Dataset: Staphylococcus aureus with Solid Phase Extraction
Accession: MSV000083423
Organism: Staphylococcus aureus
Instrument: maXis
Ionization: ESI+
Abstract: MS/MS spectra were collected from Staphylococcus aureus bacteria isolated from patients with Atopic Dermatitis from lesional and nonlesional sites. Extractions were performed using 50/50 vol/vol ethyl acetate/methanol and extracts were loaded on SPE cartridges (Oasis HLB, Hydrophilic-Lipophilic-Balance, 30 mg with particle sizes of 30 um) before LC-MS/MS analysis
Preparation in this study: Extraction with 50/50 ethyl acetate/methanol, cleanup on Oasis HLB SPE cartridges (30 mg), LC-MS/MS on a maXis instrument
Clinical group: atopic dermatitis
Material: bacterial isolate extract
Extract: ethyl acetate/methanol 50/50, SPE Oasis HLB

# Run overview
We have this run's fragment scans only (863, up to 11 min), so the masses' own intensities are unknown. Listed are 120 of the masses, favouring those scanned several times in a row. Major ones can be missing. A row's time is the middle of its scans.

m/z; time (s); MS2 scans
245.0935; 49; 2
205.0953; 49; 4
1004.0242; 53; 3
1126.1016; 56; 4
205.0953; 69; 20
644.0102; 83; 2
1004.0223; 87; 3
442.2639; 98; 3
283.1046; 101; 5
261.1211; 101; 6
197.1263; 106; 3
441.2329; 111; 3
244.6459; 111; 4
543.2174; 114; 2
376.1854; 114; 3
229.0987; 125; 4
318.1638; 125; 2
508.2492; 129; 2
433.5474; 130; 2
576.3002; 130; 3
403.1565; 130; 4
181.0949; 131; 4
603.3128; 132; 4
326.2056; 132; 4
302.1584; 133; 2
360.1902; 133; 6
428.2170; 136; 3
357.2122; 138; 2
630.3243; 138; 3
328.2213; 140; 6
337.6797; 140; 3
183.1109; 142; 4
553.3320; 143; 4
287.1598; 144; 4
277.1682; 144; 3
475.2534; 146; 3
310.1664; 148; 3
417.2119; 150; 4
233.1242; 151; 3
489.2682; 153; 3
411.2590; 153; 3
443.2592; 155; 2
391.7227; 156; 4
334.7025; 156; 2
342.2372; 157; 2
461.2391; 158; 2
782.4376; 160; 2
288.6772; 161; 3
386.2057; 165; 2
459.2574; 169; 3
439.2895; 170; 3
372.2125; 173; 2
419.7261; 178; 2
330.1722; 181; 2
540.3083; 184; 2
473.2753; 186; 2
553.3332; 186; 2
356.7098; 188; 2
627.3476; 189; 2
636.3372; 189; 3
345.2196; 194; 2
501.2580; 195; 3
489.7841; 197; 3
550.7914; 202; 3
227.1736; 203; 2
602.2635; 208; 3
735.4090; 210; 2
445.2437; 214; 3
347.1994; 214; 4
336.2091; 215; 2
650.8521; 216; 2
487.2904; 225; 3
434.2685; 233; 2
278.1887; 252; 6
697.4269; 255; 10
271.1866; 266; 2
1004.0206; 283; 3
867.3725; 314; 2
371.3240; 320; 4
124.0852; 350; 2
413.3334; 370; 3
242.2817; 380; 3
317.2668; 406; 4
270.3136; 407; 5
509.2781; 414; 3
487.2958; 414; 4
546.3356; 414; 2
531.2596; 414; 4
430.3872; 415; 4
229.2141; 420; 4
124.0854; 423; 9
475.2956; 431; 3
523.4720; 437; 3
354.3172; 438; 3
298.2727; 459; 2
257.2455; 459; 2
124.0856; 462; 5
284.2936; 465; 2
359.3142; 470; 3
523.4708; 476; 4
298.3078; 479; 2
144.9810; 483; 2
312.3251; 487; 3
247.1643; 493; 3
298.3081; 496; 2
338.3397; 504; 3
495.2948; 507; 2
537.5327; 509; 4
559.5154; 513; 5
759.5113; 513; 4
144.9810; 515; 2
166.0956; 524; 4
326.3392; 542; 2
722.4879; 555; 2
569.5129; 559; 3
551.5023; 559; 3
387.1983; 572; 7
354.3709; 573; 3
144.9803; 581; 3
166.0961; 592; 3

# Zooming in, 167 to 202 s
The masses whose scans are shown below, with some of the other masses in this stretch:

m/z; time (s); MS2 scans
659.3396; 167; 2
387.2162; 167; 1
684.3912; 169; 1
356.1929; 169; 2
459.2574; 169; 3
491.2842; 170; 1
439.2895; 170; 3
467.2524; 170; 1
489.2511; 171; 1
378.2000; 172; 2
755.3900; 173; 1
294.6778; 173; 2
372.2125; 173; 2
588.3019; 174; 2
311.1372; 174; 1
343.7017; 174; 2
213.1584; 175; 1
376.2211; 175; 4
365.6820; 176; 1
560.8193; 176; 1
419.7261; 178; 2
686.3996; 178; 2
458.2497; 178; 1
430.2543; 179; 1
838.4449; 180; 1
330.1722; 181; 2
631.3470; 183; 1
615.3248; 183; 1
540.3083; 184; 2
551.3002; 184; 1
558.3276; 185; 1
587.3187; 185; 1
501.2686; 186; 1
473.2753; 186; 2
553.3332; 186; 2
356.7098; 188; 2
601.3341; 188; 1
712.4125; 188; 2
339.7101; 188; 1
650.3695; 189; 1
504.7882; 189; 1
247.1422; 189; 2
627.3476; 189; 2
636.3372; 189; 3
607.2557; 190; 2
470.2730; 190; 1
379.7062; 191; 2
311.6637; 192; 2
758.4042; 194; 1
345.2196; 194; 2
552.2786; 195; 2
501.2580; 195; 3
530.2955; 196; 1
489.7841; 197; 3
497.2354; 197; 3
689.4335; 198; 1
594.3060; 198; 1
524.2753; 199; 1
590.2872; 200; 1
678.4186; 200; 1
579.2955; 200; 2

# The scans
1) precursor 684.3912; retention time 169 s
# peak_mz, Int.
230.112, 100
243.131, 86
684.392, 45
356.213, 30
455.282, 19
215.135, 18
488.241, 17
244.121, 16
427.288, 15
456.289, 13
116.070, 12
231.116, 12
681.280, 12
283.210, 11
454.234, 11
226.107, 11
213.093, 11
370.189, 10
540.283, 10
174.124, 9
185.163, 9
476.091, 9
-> Ion C31H54N7O10+, likely [M+H]+ of C31H53N7O10; structure open. This scan alone may not settle the call. Estimated probability 0.82.
Annotated peaks: 116.070: C5H10NO2+ | 185.163: C10H21N2O+ | 488.241: C19H34N7O8+ | 684.392: precursor

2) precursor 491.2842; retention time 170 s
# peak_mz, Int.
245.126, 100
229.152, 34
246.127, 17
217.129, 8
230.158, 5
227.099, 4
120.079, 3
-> Ion formula C25H39N4O6+; adduct and structure open. This scan alone may not settle the call. Estimated probability 0.96.
Annotated peaks: 217.129: C8H17N4O3+ | 229.152: C11H21N2O3+

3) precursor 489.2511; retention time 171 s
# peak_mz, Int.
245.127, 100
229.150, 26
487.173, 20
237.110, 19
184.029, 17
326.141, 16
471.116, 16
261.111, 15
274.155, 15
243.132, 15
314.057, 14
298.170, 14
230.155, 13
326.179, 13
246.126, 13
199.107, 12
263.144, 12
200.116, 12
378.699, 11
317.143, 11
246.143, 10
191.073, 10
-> Ion formula C28H33N4O4+; adduct and structure open. This scan alone may not settle the call. Estimated probability 0.94.
Annotated peaks: 199.107: C9H15N2O3+ | 200.116: C12H14N3+ | 230.155: C15H20NO+ | 243.132: C11H19N2O4+ | 245.127: C14H17N2O2+ | 246.126: C18H16N+ | 246.143: C10H20N3O4+ | 263.144: C19H19O+

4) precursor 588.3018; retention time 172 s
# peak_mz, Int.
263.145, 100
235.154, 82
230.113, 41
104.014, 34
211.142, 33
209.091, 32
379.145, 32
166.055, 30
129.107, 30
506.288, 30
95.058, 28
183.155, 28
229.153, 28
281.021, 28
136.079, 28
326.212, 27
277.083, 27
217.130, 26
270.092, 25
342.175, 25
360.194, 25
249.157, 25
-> Ion C29H42N5O8+, likely [M+H]+ of C29H41N5O8; structure open. This scan alone may not settle the call. Estimated probability 0.82.
Annotated peaks: 209.091: C10H13N2O3+ | 211.142: C11H19N2O2+ | 217.130: C8H17N4O3+ | 229.153: C11H21N2O3+ | 230.113: C9H16N3O4+ | 326.212: C21H28NO2+ | 342.175: C14H24N5O5+ | 379.145: C18H23N2O7+ | 506.288: C26H40N3O7+

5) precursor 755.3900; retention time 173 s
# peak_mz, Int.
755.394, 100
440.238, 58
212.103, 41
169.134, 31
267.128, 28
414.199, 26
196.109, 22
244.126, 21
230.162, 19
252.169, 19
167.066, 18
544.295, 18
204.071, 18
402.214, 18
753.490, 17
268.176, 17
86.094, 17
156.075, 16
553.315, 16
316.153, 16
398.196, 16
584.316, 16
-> Ion C33H55N8O12+, likely [M+H]+ of C33H54N8O12; structure open. This scan alone may not settle the call. Estimated probability 0.79.
Annotated peaks: 169.134: C9H17N2O+ | 204.071: C5H10N5O4+ | 212.103: C9H14N3O3+ | 252.169: C13H22N3O2+ | 755.394: precursor

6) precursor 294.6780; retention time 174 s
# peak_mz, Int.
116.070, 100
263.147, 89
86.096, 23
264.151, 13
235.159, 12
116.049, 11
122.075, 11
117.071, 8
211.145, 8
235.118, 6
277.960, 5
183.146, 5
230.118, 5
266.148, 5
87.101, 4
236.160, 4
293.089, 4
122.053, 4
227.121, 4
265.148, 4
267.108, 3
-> By mass alone: 86.096 C5H12N+. Possible markers: 86.096 (leucine or isoleucine immonium).

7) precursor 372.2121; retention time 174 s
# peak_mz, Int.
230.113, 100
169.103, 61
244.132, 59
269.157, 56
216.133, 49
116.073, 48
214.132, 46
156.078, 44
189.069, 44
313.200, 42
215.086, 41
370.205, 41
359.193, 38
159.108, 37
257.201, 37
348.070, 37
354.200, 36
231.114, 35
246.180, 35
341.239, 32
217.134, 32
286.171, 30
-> Neutral losses: H2O to 354.200.

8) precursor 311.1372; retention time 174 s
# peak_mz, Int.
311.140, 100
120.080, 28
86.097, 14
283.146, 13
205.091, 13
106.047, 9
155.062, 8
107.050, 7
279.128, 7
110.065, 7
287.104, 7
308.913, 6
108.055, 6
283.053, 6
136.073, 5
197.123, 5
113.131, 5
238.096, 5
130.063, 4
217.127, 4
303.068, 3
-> Ion formula probably C18H19N2O3+. This scan alone may not settle the call. Estimated probability 0.72.
Annotated peaks: 86.097: C5H12N+ | 107.050: C7H7O+ | 120.080: C8H10N+ | 130.063: C9H8N+ | 136.073: C8H10NO+ | 155.062: C10H7N2+ | 283.146: C17H19N2O2+ | 311.140: precursor

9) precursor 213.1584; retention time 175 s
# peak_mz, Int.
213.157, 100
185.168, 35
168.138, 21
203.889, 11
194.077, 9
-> Ion formula probably C11H21N2O2+.

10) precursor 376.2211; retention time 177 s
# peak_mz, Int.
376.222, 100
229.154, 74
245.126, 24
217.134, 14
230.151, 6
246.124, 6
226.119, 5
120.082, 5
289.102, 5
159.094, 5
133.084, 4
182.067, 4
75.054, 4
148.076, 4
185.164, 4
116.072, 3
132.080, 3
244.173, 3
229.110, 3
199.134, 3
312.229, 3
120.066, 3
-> Ion formula probably C20H30N3O4+. Estimated probability 0.65.
Possible structures for C20H29N3O4 [M+H]+ (probability): Phe-Pro-Ile, CCC(C)C(NC(=O)C1CCCN1C(=O)C(N)Cc1ccccc1)C(=O)O (38%) | CC(C)C(NC(=O)C1CCN(C(=O)C(N)Cc2ccccc2)CC1)C(=O)O (7%) | none of these (55%)
Annotated peaks: 75.054: C2H7N2O+ | 116.072: C5H10NO2+ | 120.082: C8H10N+ | 132.080: C9H10N+ | 148.076: C9H10NO+ | 185.164: C10H21N2O+ | 199.134: C11H19O3+ | 217.134: C13H17N2O+ | 226.119: C10H16N3O3+ | 229.154: C11H21N2O3+ | 245.126: C14H17N2O2+ | 246.124: C13H16N3O2+ | 376.222: precursor

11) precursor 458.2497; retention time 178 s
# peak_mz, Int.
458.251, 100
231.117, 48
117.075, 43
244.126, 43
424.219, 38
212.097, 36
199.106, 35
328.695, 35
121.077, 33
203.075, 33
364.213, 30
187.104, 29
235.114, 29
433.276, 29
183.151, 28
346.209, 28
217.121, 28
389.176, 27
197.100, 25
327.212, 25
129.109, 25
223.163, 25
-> Unknown.

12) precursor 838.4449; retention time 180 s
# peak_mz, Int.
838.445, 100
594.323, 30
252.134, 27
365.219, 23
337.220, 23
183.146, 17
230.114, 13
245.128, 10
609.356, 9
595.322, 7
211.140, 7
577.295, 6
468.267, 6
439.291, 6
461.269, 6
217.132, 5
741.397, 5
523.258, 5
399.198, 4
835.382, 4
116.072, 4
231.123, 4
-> Ion formula probably C41H60N9O10+. Estimated probability 0.60.
Possible structures for C41H59N9O10 [M+H]+ (probability): CCC(C)C(NC(=O)C1CCCN1C(=O)CNC(=O)C1CCCN1C(=O)C(Cc1ccccc1)NC(=O)C1CCCN1)C(=O)N1CCCC1C(=O)NC(CC(N)=O)C(=O)O (19%) | none of these (81%)
Annotated peaks: 116.072: C5H10NO2+ | 217.132: C13H17N2O+ | 838.445: precursor

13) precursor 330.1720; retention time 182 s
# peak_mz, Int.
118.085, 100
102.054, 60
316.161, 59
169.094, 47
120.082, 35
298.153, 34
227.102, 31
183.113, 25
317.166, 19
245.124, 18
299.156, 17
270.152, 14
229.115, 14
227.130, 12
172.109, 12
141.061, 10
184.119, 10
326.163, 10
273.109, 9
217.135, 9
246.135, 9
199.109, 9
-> Neutral losses: C2H4O2 to 270.152. By mass alone: 118.085 C5H12NO2+, 102.054 C4H8NO2+.

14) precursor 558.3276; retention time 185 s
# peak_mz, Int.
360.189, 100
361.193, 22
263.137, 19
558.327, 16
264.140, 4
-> [M+H]+ of C29H43N5O6; probably CC(C)C(N)C(=O)NC(C(=O)N1CCCC1C(=O)N1CCCC1C(=O)NC(Cc1ccccc1)C(=O)O)C(C)C or a near isomer. Estimated probability 0.78.
Annotated peaks: 263.137: C14H19N2O3+ | 558.327: precursor

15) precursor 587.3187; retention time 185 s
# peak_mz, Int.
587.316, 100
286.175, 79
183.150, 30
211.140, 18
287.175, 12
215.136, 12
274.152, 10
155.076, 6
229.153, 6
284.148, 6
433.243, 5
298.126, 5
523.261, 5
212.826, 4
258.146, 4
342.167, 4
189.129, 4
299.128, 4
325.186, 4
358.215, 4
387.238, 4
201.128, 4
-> Ion C29H43N6O7+, likely [M+H]+ of C29H42N6O7; structure open. This scan alone may not settle the call. Estimated probability 0.79.
Possible structures for C29H42N6O7 [M+H]+ (probability): CC(C)CC(NC(=O)C1CCCN1C(=O)C(Cc1ccccc1)NC(=O)C1CCCN1C(=O)CN)C(=O)NCC(=O)O (in silico) (9%) | CCC(C)C(NC(=O)C1CCCN1C(=O)C(Cc1ccccc1)NC(=O)C1CCCN1C(=O)CN)C(=O)NCC(=O)O (in silico) (4%) | none of these (87%)
Annotated peaks: 183.150: C10H19N2O+ | 201.128: C14H17O+ | 211.140: C6H19N4O4+ | 229.153: C11H21N2O3+ | 286.175: C13H24N3O4+ | 287.175: C17H23N2O2+ | 325.186: C15H25N4O4+ | 523.261: C27H35N6O5+ | 587.316: precursor

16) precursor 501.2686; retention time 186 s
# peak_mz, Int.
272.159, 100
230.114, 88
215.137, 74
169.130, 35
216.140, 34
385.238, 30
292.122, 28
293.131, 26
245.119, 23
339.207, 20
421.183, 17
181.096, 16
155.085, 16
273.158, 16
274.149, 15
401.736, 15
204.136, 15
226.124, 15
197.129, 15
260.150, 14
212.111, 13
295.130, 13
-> Ion formula probably C27H33N8O2+. This scan alone may not settle the call. Estimated probability 0.66.
Possible structures for C27H32N8O2 [M+H]+ (probability): CCc1nc(N)nc(N)c1-c1ccc(OCCCOc2ccc(-c3c(N)nc(N)nc3CC)cc2)cc1 (24%) | none of these (76%)
Annotated peaks: 155.085: C12H11+ | 181.096: C9H13N2O2+ | 197.129: C10H17N2O2+ | 204.136: C13H18NO+ | 226.124: C15H16NO+ | 230.114: C10H12N7+ | 260.150: C13H18N5O+ | 272.159: C13H18N7+ | 295.130: C15H15N6O+ | 421.183: C24H21N8+

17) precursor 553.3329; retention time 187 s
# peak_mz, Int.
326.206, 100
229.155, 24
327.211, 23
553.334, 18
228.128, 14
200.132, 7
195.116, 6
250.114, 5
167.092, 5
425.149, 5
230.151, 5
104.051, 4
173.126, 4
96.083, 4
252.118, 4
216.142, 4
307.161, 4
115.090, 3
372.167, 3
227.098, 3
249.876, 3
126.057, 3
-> [M+H]+ of C26H44N6O7; a weak lead is CCC(C)C(NC(=O)C(N)CC(N)=O)C(=O)N1CCCC1C(=O)N1CCCC1C(=O)NC(CC(C)C)C(=O)O or something close to it. This scan alone may not settle the call. Estimated probability 0.51.
Possible structures for C26H44N6O7 [M+H]+ (probability): CCC(C)C(NC(=O)C(N)CC(N)=O)C(=O)N1CCCC1C(=O)N1CCCC1C(=O)NC(CC(C)C)C(=O)O (29%) | CCC(C)C(NC(=O)C1CCCN1C(=O)C1CCCN1C(=O)C(NC(=O)C(N)CC(N)=O)C(C)CC)C(=O)O (in silico) (4%) | none of these (67%)
Annotated peaks: 195.116: C15H15+ | 228.128: C5H18N5O5+ | 229.155: C11H21N2O3+ | 250.114: C7H16N5O5+ | 326.206: C16H28N3O4+ | 553.334: precursor

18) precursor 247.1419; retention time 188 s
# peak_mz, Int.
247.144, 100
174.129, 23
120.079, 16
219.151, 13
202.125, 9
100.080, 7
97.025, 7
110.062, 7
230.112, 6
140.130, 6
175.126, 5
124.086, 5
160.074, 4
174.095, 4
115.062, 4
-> Ion formula C14H19N2O2+; adduct and structure open. This scan alone may not settle the call.

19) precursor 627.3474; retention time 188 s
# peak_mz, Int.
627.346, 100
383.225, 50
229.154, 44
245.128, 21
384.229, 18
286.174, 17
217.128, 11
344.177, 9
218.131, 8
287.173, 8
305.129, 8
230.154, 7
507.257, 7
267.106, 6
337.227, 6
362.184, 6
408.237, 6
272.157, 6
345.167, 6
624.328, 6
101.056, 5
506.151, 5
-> Ion C32H47N6O7+, likely [M+H]+ of C32H46N6O7; structure open. Estimated probability 0.75.
Possible structures for C32H46N6O7 [M+H]+ (probability): Isoleucine, L-prolyl-phenylalanyl-prolylglycyl-prolyl-, CCC(C)C(NC(=O)C1CCCN1C(=O)CNC(=O)C1CCCN1C(=O)C(Cc1ccccc1)NC(=O)C1CCCN1)C(=O)O (44%) | none of these (56%)
Annotated peaks: 217.128: C8H17N4O3+ | 229.154: C11H21N2O3+ | 230.154: C15H20NO+ | 245.128: C14H17N2O2+ | 337.227: C22H29N2O+ | 627.346: precursor

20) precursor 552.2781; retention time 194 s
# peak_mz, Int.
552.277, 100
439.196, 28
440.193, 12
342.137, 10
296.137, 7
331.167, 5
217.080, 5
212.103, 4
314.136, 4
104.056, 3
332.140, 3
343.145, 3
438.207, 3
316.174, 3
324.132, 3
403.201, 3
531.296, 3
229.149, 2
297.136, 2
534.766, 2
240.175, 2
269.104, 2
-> Ion C27H39N5NaO6+, likely [M+Na]+ of C27H39N5O6; structure open. This scan alone may not settle the call. Estimated probability 0.76.
Possible structures for C27H39N5O6 [M+Na]+ (probability): CCC(C)C(NC(=O)C1CCCN1C(=O)C(Cc1ccccc1)NC(=O)C1CCCN1C(=O)CN)C(=O)O (35%) | CC(C)CC(NC(=O)C1CCCN1C(=O)C(Cc1ccccc1)NC(=O)C1CCCN1C(=O)CN)C(=O)O (8%) | none of these (57%)
Annotated peaks: 240.175: C17H22N+ | 438.207: C21H29N5NaO4+ | 552.277: precursor

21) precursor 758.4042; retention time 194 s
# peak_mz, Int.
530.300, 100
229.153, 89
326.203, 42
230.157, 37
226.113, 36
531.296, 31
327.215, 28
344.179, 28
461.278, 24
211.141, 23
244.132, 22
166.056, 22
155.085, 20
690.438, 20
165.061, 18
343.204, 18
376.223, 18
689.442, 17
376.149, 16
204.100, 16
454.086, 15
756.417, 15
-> Ion C37H56N7O10+, likely [M+H]+ of C37H55N7O10; structure open. This scan alone may not settle the call. Estimated probability 0.80.
Possible structures for C37H55N7O10 [M+H]+ (probability): CC(NC(=O)C(N)C(C)C)C(=O)N1CCCC1C(=O)NC(Cc1ccccc1)C(=O)N1CCCC1C(=O)NC(CCC(=O)O)C(=O)NC(C(=O)O)C(C)C (in silico) (16%) | none of these (84%)
Annotated peaks: 155.085: C12H11+ | 226.113: C5H16N5O5+ | 229.153: C11H21N2O3+

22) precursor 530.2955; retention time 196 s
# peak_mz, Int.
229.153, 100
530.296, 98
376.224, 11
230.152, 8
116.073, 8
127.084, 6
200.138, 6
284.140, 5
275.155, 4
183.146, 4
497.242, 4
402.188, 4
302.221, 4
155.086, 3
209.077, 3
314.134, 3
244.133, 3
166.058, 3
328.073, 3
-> Elutes with scan 20, and together they fit one molecule, C27H39N5O6, as [M+Na]+ there and [M+H]+ here. [M+H]+ of C27H39N5O6; a weak lead is CCC(C)C(NC(=O)C1CCCN1C(=O)CNC(=O)C1CCCN1C(=O)C(N)Cc1ccccc1)C(=O)O or something close to it. Estimated probability 0.52. Class: Polypeptides. This scan alone may not settle the call.
Possible structures for C27H39N5O6 [M+H]+ (probability): CCC(C)C(NC(=O)C1CCCN1C(=O)CNC(=O)C1CCCN1C(=O)C(N)Cc1ccccc1)C(=O)O (33%) | CC(C)CC(NC(=O)C1CCCN1C(=O)CNC(=O)C1CCCN1C(=O)C(N)Cc1ccccc1)C(=O)O (in silico) (7%) | CCC(C)C(NC(=O)C1CCCN1C(=O)C(Cc1ccccc1)NC(=O)C1CCCN1C(=O)CN)C(=O)O (3%) | none of these (57%)
Annotated peaks: 200.138: C9H18N3O2+ | 229.153: C11H21N2O3+ | 230.152: C15H20NO+ | 275.155: C19H19N2+ | 530.296: precursor

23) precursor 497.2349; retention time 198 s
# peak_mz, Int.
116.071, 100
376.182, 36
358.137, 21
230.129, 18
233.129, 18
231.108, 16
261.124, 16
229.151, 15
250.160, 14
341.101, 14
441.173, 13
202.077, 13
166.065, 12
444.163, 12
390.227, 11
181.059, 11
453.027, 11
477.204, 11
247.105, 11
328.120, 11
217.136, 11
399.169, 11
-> Neutral losses: C4H8 to 441.173. By mass alone: 116.071 C5H10NO2+.

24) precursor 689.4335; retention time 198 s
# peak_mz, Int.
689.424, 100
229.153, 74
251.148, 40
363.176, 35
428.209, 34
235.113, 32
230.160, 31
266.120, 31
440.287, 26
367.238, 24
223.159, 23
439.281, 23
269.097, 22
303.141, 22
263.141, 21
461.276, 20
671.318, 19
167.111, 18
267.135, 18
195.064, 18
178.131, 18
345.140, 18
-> Ion C34H57N8O7+, likely [M+H]+ of C34H56N8O7; structure open. This scan alone may not settle the call. Estimated probability 0.87.
Possible structures for C34H56N8O7 [M+H]+ (probability): CC(C)CC(NC(=O)C1CCCN1C(=O)C(CC(C)C)NC(=O)C1CCCN1C(=O)C(CC(C)C)NC(=O)C(N)Cc1cnc[nH]1)C(=O)O (22%) | none of these (78%)
Annotated peaks: 230.160: C9H20N5O2+ | 263.141: C19H19O+ | 461.276: C24H37N4O5+ | 689.424: precursor

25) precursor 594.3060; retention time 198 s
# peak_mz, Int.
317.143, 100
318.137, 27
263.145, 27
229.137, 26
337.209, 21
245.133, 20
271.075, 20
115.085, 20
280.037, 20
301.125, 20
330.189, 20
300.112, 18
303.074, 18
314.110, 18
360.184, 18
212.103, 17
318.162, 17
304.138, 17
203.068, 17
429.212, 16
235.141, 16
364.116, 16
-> By mass alone: 115.085 C5H11N2O+.

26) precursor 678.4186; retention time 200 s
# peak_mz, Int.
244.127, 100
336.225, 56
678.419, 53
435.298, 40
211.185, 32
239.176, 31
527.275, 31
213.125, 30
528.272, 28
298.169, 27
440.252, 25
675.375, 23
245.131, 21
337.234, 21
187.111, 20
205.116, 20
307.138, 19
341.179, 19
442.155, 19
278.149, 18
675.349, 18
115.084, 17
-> By mass alone: 115.084 C5H11N2O+.

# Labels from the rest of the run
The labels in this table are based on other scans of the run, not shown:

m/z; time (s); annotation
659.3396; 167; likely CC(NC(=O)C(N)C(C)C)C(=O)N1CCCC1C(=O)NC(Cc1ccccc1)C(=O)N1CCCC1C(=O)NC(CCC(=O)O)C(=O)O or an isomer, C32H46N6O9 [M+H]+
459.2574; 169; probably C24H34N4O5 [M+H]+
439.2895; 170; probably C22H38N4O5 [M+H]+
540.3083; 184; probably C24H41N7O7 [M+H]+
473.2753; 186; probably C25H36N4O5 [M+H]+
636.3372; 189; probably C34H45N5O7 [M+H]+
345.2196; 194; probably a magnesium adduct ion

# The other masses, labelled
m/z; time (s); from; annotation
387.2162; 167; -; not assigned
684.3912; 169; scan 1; probably C31H53N7O10 [M+H]+
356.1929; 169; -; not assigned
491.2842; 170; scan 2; probably C25H39N4O6+
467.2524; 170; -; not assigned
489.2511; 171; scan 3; probably C28H33N4O4+
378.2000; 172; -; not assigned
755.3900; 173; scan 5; probably C33H54N8O12 [M+H]+
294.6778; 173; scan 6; not assigned
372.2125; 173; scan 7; not assigned
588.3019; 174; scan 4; probably C29H41N5O8 [M+H]+
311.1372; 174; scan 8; tentatively C18H19N2O3+
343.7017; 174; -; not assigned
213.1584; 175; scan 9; tentatively C11H21N2O2+
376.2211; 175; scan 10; tentatively C20H30N3O4+
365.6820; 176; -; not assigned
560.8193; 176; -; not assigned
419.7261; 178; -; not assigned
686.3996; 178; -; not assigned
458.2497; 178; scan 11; not assigned
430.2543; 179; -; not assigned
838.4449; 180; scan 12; tentatively C41H60N9O10+
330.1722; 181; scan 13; not assigned
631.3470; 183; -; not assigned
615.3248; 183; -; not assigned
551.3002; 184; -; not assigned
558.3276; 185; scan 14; likely CC(C)C(N)C(=O)NC(C(=O)N1CCCC1C(=O)N1CCCC1C(=O)NC(Cc1ccccc1)C(=O)O)C(C)C or an isomer, C29H43N5O6 [M+H]+
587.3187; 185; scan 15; probably C29H42N6O7 [M+H]+
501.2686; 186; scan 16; tentatively C27H33N8O2+
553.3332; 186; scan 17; tentatively CCC(C)C(NC(=O)C(N)CC(N)=O)C(=O)N1CCCC1C(=O)N1CCCC1C(=O)NC(CC(C)C)C(=O)O or an isomer, C26H44N6O7 [M+H]+
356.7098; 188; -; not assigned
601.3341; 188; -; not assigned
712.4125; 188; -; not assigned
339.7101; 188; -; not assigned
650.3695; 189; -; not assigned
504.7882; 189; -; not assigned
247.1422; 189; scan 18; probably C14H19N2O2+
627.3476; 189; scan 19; probably C32H46N6O7 [M+H]+
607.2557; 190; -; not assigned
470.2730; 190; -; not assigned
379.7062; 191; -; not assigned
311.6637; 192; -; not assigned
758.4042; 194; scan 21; probably C37H55N7O10 [M+H]+
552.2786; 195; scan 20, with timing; probably [M+Na]+ of the molecule that gives 530.2955 (C27H39N5O6)
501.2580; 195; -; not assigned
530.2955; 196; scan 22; tentatively CCC(C)C(NC(=O)C1CCCN1C(=O)CNC(=O)C1CCCN1C(=O)C(N)Cc1ccccc1)C(=O)O or an isomer, C27H39N5O6 [M+H]+
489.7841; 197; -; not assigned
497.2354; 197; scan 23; not assigned
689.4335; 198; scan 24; probably C34H56N8O7 [M+H]+
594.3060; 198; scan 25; not assigned
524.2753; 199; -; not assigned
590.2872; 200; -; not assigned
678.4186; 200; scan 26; not assigned
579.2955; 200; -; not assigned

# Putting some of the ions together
- At 196 s, 2 masses probably come from one molecule, tentatively CCC(C)C(NC(=O)C1CCCN1C(=O)CNC(=O)C1CCCN1C(=O)C(N)Cc1ccccc1)C(=O)O or an isomer (C27H39N5O6): 530.2955 [M+H]+ and 552.2786 [M+Na]+.